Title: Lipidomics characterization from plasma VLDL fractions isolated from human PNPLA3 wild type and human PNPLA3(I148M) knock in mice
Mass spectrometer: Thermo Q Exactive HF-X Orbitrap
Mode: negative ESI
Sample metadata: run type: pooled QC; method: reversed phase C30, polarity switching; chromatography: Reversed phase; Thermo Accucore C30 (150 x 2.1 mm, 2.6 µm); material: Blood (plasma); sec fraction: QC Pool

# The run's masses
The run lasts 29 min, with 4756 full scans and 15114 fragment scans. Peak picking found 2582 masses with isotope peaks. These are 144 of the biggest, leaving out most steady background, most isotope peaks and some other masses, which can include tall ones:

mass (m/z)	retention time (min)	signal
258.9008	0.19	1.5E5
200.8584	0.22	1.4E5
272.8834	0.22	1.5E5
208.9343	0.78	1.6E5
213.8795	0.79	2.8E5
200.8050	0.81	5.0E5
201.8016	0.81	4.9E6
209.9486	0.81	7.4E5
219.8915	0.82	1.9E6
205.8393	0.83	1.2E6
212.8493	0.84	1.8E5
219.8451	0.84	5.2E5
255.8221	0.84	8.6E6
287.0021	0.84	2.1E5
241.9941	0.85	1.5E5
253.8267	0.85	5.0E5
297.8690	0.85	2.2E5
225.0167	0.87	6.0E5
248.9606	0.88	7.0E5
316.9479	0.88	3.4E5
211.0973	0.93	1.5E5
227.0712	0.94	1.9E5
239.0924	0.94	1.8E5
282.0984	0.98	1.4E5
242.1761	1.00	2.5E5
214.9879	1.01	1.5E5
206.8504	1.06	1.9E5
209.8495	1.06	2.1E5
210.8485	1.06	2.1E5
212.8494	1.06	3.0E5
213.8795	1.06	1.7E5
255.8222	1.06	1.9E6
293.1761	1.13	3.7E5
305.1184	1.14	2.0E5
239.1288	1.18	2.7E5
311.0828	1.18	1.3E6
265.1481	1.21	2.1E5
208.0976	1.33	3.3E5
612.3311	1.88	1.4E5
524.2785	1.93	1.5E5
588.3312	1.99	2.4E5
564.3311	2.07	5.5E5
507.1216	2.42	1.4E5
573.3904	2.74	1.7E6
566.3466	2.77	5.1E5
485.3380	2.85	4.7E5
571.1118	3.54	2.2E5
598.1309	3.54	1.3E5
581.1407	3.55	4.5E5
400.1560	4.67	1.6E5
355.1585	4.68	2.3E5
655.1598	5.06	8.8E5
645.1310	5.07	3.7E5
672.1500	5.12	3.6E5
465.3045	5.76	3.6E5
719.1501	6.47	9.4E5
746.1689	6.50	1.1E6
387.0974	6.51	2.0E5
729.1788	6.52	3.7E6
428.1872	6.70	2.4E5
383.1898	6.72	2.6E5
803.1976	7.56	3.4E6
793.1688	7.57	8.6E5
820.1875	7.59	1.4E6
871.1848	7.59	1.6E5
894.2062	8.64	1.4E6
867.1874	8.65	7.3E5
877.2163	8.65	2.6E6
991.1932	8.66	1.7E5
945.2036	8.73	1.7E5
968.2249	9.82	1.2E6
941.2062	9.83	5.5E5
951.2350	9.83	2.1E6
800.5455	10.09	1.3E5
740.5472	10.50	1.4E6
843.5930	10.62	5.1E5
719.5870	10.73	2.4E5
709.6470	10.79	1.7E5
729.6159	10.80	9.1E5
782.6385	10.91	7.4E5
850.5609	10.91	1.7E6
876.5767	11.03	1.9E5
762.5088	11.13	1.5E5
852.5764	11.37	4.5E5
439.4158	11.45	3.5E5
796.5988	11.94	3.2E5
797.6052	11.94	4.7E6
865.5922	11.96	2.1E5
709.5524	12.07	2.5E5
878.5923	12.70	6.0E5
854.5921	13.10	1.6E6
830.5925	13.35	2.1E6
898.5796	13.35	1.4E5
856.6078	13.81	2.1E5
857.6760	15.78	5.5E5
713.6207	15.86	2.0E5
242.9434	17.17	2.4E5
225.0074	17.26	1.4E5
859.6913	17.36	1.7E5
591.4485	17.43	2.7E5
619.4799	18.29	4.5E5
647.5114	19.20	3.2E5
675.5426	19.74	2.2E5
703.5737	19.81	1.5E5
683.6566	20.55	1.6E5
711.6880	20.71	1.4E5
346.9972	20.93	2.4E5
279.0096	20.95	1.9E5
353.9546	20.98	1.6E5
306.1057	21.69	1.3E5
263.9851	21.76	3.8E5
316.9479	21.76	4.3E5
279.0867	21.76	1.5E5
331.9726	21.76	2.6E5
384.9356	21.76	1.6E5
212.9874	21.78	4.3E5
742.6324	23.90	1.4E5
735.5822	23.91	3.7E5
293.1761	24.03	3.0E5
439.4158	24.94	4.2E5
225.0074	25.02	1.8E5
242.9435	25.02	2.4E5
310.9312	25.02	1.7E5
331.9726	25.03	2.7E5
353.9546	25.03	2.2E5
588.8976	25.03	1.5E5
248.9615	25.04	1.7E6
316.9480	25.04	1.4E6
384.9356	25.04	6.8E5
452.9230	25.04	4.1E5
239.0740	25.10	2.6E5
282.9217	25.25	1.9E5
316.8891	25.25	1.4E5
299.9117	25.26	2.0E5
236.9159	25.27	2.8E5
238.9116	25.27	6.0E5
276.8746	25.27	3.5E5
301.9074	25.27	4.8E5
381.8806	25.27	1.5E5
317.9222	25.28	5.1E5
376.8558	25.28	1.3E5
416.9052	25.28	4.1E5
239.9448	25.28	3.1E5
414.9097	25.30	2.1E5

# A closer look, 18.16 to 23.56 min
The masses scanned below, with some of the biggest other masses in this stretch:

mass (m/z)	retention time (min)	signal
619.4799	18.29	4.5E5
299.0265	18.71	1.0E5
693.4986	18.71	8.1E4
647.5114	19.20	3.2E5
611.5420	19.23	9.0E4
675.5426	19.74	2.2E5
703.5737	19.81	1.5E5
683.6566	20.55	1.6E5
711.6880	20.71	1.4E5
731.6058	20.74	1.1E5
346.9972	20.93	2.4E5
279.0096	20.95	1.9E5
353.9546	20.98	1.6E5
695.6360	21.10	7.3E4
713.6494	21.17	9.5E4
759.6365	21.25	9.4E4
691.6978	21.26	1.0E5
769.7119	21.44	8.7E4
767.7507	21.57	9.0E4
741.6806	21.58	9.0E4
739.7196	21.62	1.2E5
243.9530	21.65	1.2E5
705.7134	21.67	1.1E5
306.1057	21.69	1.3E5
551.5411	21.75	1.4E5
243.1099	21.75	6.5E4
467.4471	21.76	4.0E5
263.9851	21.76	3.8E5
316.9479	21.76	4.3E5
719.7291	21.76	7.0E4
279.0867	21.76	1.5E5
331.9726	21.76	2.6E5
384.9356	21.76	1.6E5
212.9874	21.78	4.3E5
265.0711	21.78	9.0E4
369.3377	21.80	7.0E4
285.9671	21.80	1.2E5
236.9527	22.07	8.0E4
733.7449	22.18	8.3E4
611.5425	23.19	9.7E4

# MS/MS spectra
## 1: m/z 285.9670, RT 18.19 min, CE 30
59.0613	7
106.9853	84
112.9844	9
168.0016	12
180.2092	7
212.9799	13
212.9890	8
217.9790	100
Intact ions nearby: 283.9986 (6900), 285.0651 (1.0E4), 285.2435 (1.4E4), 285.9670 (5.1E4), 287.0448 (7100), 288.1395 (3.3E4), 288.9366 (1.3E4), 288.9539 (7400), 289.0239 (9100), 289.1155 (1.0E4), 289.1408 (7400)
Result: Reads as inorganic or metal-containing ion. Confidence 0.80.

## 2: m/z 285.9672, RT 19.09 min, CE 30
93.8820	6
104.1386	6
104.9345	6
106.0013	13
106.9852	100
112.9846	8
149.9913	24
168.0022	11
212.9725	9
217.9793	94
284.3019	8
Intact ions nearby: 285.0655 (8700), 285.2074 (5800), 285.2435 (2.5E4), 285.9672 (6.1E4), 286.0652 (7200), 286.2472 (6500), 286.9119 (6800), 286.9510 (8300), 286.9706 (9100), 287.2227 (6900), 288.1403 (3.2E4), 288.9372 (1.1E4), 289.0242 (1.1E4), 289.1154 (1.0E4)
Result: Reads as inorganic or metal-containing ion. Confidence 0.80.

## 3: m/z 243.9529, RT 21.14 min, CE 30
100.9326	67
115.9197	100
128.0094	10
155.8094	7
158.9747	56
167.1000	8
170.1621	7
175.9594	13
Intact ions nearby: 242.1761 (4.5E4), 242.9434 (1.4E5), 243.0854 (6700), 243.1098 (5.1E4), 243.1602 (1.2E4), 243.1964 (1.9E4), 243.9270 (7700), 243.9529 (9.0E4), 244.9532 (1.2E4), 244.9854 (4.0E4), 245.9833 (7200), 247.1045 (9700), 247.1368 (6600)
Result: Reads as inorganic or metal-containing ion. Confidence 0.80.

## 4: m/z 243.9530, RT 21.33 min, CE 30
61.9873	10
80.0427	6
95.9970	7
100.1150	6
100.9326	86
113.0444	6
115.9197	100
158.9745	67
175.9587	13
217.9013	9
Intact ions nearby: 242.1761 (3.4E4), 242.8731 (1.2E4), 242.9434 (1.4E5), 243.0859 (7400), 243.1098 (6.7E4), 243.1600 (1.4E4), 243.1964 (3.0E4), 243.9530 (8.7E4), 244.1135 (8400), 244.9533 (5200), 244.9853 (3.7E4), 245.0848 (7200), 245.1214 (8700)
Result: Reads as inorganic or metal-containing ion. Confidence 0.80.

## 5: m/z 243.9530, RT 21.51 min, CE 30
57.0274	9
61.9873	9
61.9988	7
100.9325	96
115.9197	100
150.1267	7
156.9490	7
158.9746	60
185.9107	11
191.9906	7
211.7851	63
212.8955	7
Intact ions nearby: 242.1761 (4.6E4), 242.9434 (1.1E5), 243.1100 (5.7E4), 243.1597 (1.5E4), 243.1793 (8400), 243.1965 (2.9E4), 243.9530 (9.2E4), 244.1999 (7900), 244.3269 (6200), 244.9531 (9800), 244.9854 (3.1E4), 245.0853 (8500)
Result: Reads as inorganic or metal-containing ion. Confidence 0.80.

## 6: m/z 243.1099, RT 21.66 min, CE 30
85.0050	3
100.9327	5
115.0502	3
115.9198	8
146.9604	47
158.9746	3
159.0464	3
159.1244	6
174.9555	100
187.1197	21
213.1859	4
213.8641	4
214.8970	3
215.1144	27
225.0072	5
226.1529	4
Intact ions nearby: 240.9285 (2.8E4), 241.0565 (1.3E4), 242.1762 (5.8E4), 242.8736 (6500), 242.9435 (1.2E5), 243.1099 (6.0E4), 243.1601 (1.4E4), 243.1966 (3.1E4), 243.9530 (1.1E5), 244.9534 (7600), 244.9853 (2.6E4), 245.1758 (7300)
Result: No confident formula. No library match. The spectrum may be mixed.

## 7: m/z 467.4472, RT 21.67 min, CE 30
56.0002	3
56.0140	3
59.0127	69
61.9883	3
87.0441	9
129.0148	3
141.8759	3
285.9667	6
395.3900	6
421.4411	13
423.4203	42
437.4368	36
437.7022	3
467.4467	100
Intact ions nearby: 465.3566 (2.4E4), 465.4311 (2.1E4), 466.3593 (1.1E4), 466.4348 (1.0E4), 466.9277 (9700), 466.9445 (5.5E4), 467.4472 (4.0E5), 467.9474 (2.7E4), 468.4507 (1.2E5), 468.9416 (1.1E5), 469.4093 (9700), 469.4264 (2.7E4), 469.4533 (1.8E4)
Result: Composition C30H59O3-; not identified further. Confidence 0.99. Likely class: Fatty Acyls.
Peak formulas, by exact mass: m/z 87.0441 C4H7O2-; m/z 421.4411 C29H57O- (CH2O2 lost); m/z 423.4203 C28H55O2- (C2H4O lost); m/z 437.4368 C29H57O2- (CH2O lost); m/z 467.4467 precursor

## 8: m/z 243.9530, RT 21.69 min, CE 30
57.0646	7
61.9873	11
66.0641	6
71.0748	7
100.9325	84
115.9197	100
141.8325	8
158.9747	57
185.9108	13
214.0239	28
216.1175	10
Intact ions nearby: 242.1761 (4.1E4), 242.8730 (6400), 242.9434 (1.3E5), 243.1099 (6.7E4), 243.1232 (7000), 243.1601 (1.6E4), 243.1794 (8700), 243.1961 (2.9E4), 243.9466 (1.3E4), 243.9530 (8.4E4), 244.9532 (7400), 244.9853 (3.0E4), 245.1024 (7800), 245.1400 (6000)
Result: Reads as inorganic or metal-containing ion. Confidence 0.80.

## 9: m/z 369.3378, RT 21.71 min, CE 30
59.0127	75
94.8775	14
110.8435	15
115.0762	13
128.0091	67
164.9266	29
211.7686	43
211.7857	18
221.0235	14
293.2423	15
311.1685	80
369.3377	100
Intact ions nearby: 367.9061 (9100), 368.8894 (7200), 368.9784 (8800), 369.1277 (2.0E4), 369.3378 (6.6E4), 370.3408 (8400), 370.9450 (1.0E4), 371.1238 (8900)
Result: Best ion formula, uncertain: C23H45O3-. Some main peaks are unassigned, so the spectrum may be mixed.

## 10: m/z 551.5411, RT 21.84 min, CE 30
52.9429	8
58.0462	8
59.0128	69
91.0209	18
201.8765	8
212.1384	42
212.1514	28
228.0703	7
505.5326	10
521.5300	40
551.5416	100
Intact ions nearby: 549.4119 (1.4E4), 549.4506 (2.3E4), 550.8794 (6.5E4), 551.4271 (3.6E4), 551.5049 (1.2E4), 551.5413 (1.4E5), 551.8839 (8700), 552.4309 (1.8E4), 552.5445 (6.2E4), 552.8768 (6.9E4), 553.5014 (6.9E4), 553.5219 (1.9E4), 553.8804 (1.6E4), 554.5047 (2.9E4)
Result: Composition C36H71O3-; not identified further. This scan alone may not settle the call.

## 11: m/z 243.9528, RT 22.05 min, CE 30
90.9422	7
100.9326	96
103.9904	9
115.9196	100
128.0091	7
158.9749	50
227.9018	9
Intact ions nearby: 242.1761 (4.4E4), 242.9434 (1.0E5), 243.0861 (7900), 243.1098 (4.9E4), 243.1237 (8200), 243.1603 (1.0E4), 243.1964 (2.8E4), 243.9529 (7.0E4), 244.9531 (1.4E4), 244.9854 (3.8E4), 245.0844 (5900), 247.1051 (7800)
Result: Reads as inorganic or metal-containing ion. Confidence 0.80.

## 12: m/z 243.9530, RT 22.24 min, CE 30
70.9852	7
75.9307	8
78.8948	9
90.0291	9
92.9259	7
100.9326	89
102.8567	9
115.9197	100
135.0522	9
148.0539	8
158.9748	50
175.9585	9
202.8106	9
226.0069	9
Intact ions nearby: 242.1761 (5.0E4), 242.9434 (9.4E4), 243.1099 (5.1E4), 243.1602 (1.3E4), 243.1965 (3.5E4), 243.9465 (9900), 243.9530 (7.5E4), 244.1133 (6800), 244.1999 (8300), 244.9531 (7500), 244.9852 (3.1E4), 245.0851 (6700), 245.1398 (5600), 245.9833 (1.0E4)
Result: Reads as inorganic or metal-containing ion. Confidence 0.80.

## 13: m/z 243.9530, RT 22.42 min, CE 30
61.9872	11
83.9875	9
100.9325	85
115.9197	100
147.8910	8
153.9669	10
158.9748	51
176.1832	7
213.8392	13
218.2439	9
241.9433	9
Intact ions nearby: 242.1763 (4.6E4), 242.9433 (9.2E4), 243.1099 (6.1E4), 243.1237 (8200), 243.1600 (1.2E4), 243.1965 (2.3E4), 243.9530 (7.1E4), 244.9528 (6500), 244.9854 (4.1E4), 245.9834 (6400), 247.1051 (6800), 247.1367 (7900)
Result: Reads as inorganic or metal-containing ion. Confidence 0.80.

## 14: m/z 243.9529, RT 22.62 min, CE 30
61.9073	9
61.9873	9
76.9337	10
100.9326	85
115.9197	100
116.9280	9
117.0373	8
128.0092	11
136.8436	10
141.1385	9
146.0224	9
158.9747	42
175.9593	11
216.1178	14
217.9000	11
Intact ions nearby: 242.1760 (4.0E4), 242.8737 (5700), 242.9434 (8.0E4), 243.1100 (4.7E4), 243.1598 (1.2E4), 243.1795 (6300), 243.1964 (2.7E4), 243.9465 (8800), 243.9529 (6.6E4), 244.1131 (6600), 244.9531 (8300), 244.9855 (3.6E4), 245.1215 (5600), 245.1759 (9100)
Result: Reads as inorganic or metal-containing ion. Confidence 0.80.

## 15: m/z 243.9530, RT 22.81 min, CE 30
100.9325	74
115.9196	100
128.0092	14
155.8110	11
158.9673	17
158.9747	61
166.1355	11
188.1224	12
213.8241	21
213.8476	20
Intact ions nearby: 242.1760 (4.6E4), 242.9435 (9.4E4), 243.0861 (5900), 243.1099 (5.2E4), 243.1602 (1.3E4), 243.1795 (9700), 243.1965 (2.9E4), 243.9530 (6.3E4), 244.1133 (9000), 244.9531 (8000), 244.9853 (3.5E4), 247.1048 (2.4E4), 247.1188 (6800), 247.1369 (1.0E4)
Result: Reads as inorganic or metal-containing ion. Confidence 0.80.

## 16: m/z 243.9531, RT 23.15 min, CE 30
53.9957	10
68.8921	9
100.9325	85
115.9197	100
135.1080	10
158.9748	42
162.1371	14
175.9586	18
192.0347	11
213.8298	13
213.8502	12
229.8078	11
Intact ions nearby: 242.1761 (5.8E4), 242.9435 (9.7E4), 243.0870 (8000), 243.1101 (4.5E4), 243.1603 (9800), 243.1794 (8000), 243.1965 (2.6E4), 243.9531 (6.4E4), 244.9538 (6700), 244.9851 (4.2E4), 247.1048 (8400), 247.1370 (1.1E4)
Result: Reads as inorganic or metal-containing ion. Confidence 0.80.

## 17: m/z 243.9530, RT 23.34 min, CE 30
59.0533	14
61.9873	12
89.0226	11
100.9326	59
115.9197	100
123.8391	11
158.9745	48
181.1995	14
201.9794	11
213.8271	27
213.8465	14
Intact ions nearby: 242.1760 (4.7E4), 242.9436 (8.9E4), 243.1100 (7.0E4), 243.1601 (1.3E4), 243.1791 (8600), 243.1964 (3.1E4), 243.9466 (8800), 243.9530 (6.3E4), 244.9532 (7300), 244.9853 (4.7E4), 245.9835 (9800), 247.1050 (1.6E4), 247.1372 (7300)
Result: Reads as inorganic or metal-containing ion. Confidence 0.80.

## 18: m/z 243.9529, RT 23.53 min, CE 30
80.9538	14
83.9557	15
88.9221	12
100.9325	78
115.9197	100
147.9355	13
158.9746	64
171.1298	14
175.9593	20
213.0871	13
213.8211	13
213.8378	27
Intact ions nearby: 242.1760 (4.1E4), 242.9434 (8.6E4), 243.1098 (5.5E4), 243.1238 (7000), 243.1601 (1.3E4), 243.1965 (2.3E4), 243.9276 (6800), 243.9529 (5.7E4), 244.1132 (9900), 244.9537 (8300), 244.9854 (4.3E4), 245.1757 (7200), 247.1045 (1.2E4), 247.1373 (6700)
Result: Reads as inorganic or metal-containing ion. Confidence 0.80.

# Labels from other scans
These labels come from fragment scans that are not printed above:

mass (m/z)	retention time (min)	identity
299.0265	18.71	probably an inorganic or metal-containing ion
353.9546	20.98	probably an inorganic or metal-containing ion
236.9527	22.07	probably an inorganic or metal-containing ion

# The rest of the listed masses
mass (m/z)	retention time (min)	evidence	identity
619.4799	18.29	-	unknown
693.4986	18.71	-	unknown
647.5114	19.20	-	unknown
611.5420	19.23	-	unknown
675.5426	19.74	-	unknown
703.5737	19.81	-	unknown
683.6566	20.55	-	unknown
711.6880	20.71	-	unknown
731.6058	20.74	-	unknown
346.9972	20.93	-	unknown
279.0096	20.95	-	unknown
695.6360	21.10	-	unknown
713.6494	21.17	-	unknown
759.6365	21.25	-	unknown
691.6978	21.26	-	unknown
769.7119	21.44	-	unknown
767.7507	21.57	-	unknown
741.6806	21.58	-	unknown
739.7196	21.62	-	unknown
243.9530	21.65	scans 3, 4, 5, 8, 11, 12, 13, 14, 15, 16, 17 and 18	probably an inorganic or metal-containing ion
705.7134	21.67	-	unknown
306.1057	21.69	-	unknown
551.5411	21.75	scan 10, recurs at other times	probably C36H71O3- (perhaps background, or a peak's tail)
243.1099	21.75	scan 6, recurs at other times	unknown (perhaps background, or a peak's tail)
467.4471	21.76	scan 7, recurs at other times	C30H59O3- (perhaps background, or a peak's tail)
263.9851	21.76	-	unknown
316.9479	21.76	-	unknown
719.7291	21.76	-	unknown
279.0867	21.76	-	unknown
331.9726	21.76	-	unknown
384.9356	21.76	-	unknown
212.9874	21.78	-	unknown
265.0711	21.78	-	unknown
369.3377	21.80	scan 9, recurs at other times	tentatively C23H45O3- (the spectrum may be mixed) (perhaps background, or a peak's tail)
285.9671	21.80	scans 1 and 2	probably an inorganic or metal-containing ion
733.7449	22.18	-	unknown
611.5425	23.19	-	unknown